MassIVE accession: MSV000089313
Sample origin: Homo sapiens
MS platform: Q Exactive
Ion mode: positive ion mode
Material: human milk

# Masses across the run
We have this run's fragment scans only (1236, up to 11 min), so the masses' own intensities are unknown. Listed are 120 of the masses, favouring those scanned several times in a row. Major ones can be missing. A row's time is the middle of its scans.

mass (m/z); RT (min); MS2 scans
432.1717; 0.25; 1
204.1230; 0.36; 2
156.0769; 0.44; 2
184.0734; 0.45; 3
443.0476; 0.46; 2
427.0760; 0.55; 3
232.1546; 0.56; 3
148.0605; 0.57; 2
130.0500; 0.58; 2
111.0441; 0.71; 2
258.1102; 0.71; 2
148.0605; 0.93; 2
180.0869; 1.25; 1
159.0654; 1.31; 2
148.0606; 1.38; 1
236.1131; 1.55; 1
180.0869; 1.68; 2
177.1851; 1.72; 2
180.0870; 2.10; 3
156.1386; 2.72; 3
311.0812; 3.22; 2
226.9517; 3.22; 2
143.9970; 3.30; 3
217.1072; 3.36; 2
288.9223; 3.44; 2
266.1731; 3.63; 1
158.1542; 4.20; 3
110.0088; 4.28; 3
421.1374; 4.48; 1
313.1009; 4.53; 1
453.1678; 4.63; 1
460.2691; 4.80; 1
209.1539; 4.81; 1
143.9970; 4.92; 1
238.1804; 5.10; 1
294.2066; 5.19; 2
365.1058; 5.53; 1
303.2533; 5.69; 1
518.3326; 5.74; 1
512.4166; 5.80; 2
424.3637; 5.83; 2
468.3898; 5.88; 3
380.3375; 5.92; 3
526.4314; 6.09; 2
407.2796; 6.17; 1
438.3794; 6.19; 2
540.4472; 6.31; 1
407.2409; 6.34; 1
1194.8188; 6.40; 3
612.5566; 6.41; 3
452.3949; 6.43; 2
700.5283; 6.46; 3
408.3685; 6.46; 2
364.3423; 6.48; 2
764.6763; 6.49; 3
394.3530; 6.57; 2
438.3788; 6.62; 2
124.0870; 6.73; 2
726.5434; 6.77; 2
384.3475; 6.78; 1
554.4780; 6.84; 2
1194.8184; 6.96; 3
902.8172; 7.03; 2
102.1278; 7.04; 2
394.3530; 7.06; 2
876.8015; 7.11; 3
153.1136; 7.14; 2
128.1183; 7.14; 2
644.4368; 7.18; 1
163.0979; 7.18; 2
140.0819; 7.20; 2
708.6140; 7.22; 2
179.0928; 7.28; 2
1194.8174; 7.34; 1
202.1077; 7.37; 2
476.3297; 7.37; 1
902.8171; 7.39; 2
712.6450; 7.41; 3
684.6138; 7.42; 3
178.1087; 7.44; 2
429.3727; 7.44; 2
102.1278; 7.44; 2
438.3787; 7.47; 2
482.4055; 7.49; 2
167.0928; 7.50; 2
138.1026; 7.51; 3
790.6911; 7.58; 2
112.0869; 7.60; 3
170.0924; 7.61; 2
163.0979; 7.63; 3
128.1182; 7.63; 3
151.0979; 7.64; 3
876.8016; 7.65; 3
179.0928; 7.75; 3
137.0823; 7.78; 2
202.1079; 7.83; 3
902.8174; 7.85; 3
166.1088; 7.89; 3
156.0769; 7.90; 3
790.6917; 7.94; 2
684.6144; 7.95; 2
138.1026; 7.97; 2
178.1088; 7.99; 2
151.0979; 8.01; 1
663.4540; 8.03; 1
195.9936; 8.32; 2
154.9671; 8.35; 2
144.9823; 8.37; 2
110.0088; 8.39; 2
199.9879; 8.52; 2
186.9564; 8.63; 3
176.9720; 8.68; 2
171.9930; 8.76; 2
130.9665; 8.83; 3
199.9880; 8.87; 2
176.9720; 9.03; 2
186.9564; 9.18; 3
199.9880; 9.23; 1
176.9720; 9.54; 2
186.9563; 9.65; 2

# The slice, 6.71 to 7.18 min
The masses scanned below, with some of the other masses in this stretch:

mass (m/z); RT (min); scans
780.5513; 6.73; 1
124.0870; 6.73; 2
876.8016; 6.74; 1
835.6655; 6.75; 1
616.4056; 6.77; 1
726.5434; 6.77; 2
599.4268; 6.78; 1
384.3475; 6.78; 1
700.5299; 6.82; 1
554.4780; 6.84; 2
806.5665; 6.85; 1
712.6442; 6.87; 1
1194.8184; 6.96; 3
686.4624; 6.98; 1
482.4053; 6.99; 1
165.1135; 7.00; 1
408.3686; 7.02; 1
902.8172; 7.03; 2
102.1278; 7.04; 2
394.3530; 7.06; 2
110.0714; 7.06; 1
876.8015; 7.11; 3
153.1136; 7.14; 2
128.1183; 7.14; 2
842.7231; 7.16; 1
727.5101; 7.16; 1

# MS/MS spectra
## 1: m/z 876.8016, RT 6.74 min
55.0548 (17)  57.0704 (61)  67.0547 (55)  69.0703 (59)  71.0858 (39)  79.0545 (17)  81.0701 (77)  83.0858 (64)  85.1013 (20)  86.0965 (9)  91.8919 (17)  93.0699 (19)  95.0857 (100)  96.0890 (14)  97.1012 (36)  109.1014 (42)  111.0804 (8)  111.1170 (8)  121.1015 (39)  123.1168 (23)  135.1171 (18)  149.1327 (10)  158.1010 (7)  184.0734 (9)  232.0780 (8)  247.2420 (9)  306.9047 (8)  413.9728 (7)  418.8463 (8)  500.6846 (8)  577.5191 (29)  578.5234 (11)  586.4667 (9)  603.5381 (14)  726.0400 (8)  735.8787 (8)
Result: Lipid: TG 52:2 (C55H102O6, [M+NH4]+).
Peaks: m/z 55.0548 C4H7+; m/z 57.0704 C4H9+; m/z 67.0547 C5H7+; m/z 69.0703 C5H9+; m/z 71.0858 C5H11+; m/z 79.0545 C6H7+; m/z 81.0701 C6H9+; m/z 83.0858 C6H11+; m/z 85.1013 C6H13+; m/z 93.0699 C7H9+; m/z 95.0857 C7H11+; m/z 97.1012 C7H13+; m/z 109.1014 C8H13+; m/z 111.0804 C7H11O+; m/z 111.1170 C8H15+; m/z 121.1015 C9H13+; m/z 123.1168 C9H15+; m/z 135.1171 C10H15+; m/z 149.1327 C11H17+; m/z 247.2420 C18H31+; m/z 577.5191 C37H69O4+

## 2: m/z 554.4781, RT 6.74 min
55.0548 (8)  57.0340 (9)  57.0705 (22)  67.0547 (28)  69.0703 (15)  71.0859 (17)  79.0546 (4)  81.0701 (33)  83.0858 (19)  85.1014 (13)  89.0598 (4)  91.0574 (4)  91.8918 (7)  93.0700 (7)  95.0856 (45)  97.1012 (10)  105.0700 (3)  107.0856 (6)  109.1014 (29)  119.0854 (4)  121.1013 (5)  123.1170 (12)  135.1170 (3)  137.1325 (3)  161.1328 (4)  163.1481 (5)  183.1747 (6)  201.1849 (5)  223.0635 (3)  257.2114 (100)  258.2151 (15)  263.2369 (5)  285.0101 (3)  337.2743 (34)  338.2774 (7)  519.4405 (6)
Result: Level 3: DG 12:0_18:2 | C33H60O5 | [M+NH4]+.
Peaks: m/z 55.0548 C4H7+; m/z 57.0340 C3H5O+; m/z 57.0705 C4H9+; m/z 67.0547 C5H7+; m/z 69.0703 C5H9+; m/z 71.0859 C5H11+; m/z 81.0701 C6H9+; m/z 83.0858 C6H11+; m/z 85.1014 C6H13+; m/z 93.0700 C7H9+; m/z 95.0856 C7H11+; m/z 97.1012 C7H13+; m/z 107.0856 C8H11+; m/z 109.1014 C8H13+; m/z 121.1013 C9H13+; m/z 123.1170 C9H15+; m/z 161.1328 C12H17+; m/z 163.1481 C12H19+; m/z 183.1747 C12H23O+; m/z 201.1849 C12H25O2+; m/z 257.2114 C15H29O3+; m/z 263.2369 C18H31O+; m/z 337.2743 C21H37O3+; m/z 519.4405 C33H59O4+ (loss of H2O + NH3)

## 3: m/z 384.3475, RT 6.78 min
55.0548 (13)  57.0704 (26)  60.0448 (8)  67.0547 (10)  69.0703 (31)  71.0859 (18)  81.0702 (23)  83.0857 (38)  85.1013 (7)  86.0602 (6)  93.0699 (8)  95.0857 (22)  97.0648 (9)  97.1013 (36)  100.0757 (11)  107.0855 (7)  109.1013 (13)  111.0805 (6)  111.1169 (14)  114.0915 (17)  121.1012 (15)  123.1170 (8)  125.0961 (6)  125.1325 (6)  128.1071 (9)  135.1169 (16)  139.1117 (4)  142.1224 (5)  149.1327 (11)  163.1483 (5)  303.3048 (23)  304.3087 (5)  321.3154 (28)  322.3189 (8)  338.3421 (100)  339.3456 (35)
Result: C23H46NO3+; most likely C23H45NO3 as [M+H]+. No structure assigned. Confidence 0.94.
Peaks: m/z 55.0548 C4H7+; m/z 57.0704 C4H9+; m/z 60.0448 C2H6NO+; m/z 67.0547 C5H7+; m/z 69.0703 C5H9+; m/z 71.0859 C5H11+; m/z 81.0702 C6H9+; m/z 83.0857 C6H11+; m/z 85.1013 C6H13+; m/z 86.0602 C4H8NO+; m/z 93.0699 C7H9+; m/z 95.0857 C7H11+; m/z 97.0648 C6H9O+; m/z 97.1013 C7H13+; m/z 100.0757 C5H10NO+; m/z 107.0855 C8H11+; m/z 109.1013 C8H13+; m/z 111.0805 C7H11O+; m/z 111.1169 C8H15+; m/z 114.0915 C6H12NO+; m/z 121.1012 C9H13+; m/z 123.1170 C9H15+; m/z 125.0961 C8H13O+; m/z 125.1325 C9H17+; m/z 128.1071 C7H14NO+; m/z 135.1169 C10H15+; m/z 139.1117 C9H15O+; m/z 142.1224 C8H16NO+; m/z 149.1327 C11H17+; m/z 163.1483 C12H19+; m/z 303.3048 C22H39+; m/z 321.3154 C22H41O+ (loss of CH5NO2); m/z 338.3421 C22H44NO+ (loss of CH2O2)
Candidates for C23H45NO3 [M+H]+, with the chance of each: 23-amino-23-oxotricosanoic acid, NC(=O)CCCCCCCCCCCCCCCCCCCCCC(=O)O: 0.14; other: 0.86

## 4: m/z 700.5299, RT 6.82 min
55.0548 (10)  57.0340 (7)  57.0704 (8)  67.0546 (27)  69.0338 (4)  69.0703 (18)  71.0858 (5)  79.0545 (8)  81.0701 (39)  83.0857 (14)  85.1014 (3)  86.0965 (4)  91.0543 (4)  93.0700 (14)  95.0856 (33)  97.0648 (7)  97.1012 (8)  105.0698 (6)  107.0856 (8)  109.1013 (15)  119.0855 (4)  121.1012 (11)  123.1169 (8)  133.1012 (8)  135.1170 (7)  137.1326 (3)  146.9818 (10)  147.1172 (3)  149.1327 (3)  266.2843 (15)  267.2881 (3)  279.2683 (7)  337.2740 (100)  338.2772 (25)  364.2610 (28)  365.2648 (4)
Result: The ion is C39H75NO7P+. Confidence 1.00. Likely class: Glycerophospholipids.
Peaks: m/z 55.0548 C4H7+; m/z 57.0340 C3H5O+; m/z 57.0704 C4H9+; m/z 67.0546 C5H7+; m/z 69.0703 C5H9+; m/z 71.0858 C5H11+; m/z 79.0545 C6H7+; m/z 81.0701 C6H9+; m/z 83.0857 C6H11+; m/z 91.0543 C7H7+; m/z 93.0700 C7H9+; m/z 95.0856 C7H11+; m/z 97.0648 C6H9O+; m/z 97.1012 C7H13+; m/z 105.0698 C8H9+; m/z 107.0856 C8H11+; m/z 109.1013 C8H13+; m/z 119.0855 C9H11+; m/z 121.1012 C9H13+; m/z 123.1169 C9H15+; m/z 133.1012 C10H13+; m/z 135.1170 C10H15+; m/z 266.2843 C18H36N+; m/z 279.2683 C19H35O+; m/z 337.2740 C21H37O3+; m/z 364.2610 C18H39NO4P+

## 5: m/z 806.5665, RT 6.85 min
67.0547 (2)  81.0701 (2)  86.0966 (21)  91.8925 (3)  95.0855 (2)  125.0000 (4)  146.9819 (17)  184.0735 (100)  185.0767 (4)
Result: [M+H]+ of PC 38:6, C46H80NO8P. Confidence 0.95.
Peaks: m/z 86.0966 C5H12N+; m/z 125.0000 C2H6O4P+; m/z 184.0735 C5H15NO4P+

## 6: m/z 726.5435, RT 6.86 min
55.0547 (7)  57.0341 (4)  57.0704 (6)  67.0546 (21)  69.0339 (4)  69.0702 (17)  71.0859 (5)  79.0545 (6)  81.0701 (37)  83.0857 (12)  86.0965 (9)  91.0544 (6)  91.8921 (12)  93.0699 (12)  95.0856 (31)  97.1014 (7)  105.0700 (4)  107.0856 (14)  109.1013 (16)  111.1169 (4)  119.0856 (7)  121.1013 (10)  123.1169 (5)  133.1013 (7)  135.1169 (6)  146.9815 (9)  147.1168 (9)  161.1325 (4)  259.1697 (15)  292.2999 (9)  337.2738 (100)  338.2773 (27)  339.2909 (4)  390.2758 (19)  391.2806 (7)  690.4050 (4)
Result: The ion is C41H77NO7P+. Confidence 1.00. Likely class: Glycerophospholipids.
Peaks: m/z 55.0547 C4H7+; m/z 57.0341 C3H5O+; m/z 57.0704 C4H9+; m/z 67.0546 C5H7+; m/z 69.0702 C5H9+; m/z 71.0859 C5H11+; m/z 79.0545 C6H7+; m/z 81.0701 C6H9+; m/z 83.0857 C6H11+; m/z 86.0965 C5H12N+; m/z 91.0544 C7H7+; m/z 93.0699 C7H9+; m/z 95.0856 C7H11+; m/z 97.1014 C7H13+; m/z 105.0700 C8H9+; m/z 107.0856 C8H11+; m/z 109.1013 C8H13+; m/z 119.0856 C9H11+; m/z 121.1013 C9H13+; m/z 123.1169 C9H15+; m/z 133.1013 C10H13+; m/z 135.1169 C10H15+; m/z 147.1168 C11H15+; m/z 259.1697 C17H23O2+; m/z 292.2999 C20H38N+; m/z 337.2738 C21H37O3+; m/z 390.2758 C24H38O4+•

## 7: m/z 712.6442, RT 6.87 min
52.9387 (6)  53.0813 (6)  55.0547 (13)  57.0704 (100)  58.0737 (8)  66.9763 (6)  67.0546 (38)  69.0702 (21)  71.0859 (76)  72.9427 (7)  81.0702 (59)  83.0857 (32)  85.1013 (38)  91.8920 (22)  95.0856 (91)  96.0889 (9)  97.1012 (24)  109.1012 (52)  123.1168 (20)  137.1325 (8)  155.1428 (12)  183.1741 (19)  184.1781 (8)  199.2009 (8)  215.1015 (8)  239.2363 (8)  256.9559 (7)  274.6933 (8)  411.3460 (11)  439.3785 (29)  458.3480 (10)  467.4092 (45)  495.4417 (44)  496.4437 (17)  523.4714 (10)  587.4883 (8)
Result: [M+NH4]+ of TG 40:0, C43H82O6 (rule-based lipid annotation).
Peaks: m/z 55.0547 C4H7+; m/z 57.0704 C4H9+; m/z 67.0546 C5H7+; m/z 69.0702 C5H9+; m/z 71.0859 C5H11+; m/z 81.0702 C6H9+; m/z 83.0857 C6H11+; m/z 85.1013 C6H13+; m/z 95.0856 C7H11+; m/z 97.1012 C7H13+; m/z 109.1012 C8H13+; m/z 123.1168 C9H15+; m/z 137.1325 C10H17+; m/z 155.1428 C10H19O+; m/z 183.1741 C12H23O+; m/z 239.2363 C16H31O+; m/z 439.3785 C27H51O4+; m/z 458.3480 C25H48NO6+; m/z 467.4092 C29H55O4+; m/z 495.4417 C31H59O4+; m/z 523.4714 C33H63O4+

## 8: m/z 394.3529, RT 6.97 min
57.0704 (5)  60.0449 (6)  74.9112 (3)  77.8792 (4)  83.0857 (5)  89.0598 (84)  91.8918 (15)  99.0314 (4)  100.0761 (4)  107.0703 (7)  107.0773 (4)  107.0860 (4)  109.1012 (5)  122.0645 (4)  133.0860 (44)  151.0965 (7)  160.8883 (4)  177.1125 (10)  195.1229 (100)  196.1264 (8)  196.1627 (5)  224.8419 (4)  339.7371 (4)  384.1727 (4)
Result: C21H48NO5+; most likely C21H44O5 as [M+NH4]+. No structure assigned. Confidence 0.96. Likely class: Organooxygen compounds.
Peaks: m/z 57.0704 C4H9+; m/z 83.0857 C6H11+; m/z 107.0703 C4H11O3+; m/z 107.0860 C8H11+; m/z 109.1012 C8H13+; m/z 151.0965 C6H15O4+; m/z 195.1229 C8H19O5+
Candidates for C21H44O5 [M+NH4]+, with the chance of each: 2-[2-[2-(2-tridecoxyethoxy)ethoxy]ethoxy]ethanol, CCCCCCCCCCCCCOCCOCCOCCOCCO: 0.13; 2-[2-[2-(2-tridecan-7-yloxyethoxy)ethoxy]ethoxy]ethanol, CCCCCCC(CCCCCC)OCCOCCOCCOCCO: 0.06; CCCCCCCCCCCC(C)OCCOCCOCCOCCO (in silico): 0.04; other: 0.77

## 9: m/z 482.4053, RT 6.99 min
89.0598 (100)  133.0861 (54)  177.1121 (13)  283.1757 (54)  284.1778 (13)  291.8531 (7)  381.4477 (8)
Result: C25H56NO7+; most likely C25H52O7 as [M+NH4]+. No structure assigned. Confidence 0.92. Likely class: Organooxygen compounds.
Peaks: m/z 283.1757 C12H27O7+
Candidates for C25H52O7 [M+NH4]+, with the chance of each: CCCCCCCCCCCCCOCCOCCOCCOCCOCCOCCO: 0.28; CCCCCCCCCCCC(C)OCCOCCOCCOCCOCCOCCO (in silico): 0.06; other: 0.66

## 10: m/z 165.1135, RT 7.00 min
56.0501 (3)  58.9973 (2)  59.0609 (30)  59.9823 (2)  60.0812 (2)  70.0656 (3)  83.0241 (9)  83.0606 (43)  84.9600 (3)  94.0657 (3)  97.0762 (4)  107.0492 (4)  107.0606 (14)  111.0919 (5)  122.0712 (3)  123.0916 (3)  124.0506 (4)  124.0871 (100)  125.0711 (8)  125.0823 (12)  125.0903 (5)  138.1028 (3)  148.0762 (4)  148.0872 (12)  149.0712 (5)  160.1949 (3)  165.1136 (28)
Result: The ion is C8H13N4+. Confidence 1.00.
Peaks: m/z 59.0609 C2H7N2+; m/z 83.0606 C4H7N2+ (loss of C4H6N2); m/z 97.0762 C5H9N2+ (loss of C3H4N2); m/z 107.0606 C6H7N2+ (loss of C2H6N2); m/z 111.0919 C6H11N2+ (loss of C2H2N2); m/z 124.0871 C6H10N3+ (loss of C2H3N); m/z 125.0823 C5H9N4+ (loss of C3H4); m/z 148.0872 C8H10N3+ (loss of NH3); m/z 165.1136 precursor

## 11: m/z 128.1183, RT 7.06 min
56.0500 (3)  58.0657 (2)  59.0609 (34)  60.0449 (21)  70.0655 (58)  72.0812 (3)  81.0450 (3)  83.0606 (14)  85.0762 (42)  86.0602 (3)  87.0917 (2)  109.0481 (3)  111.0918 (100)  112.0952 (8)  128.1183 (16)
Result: The ion is C6H14N3+. Confidence 1.00.
Peaks: m/z 59.0609 C2H7N2+ (loss of C4H7N); m/z 70.0655 C4H8N+ (loss of C2H6N2); m/z 83.0606 C4H7N2+ (loss of C2H7N); m/z 85.0762 C4H9N2+ (loss of C2H5N); m/z 111.0918 C6H11N2+ (loss of NH3); m/z 128.1183 precursor
Candidates for C6H13N3 [M+H]+, with the chance of each: 2-(2-methyl-4,5-dihydroimidazol-1-yl)ethanamine, CC1=NCCN1CCN: 0.10; other: 0.90

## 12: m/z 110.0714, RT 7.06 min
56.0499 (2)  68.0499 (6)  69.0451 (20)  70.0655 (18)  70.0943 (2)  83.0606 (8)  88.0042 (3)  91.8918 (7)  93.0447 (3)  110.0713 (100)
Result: The ion is C5H8N3+. Confidence 1.00.
Peaks: m/z 56.0499 C3H6N+ (loss of C2H2N2); m/z 68.0499 C4H6N+ (loss of CH2N2); m/z 69.0451 C3H5N2+ (loss of C2H3N); m/z 70.0655 C4H8N+ (loss of CN2); m/z 83.0606 C4H7N2+ (loss of HCN); m/z 93.0447 C5H5N2+ (loss of NH3); m/z 110.0713 precursor

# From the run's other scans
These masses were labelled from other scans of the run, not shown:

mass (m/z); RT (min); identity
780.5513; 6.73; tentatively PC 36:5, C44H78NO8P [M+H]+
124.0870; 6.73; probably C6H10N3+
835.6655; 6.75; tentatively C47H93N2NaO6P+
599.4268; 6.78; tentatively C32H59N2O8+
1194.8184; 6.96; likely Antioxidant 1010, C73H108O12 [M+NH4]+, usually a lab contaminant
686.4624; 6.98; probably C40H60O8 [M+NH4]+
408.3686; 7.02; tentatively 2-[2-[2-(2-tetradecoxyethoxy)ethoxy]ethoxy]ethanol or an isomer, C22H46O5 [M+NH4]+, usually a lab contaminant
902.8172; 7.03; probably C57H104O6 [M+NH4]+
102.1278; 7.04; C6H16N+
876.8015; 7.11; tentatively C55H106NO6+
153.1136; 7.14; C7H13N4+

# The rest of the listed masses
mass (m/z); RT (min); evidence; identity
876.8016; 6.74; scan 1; TG 52:2, C55H102O6 [M+NH4]+
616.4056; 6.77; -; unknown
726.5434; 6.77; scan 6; C41H77NO7P+
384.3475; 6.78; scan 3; probably C23H45NO3 [M+H]+
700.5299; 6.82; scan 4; C39H75NO7P+
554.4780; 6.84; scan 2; DG 12:0_18:2, C33H60O5 [M+NH4]+
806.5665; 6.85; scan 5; PC 38:6, C46H80NO8P [M+H]+
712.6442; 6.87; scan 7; TG 40:0, C43H82O6 [M+NH4]+
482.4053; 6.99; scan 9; probably C25H52O7 [M+NH4]+
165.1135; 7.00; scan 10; C8H13N4+
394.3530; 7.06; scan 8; probably C21H44O5 [M+NH4]+
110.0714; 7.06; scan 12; C5H8N3+
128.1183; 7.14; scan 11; C6H14N3+
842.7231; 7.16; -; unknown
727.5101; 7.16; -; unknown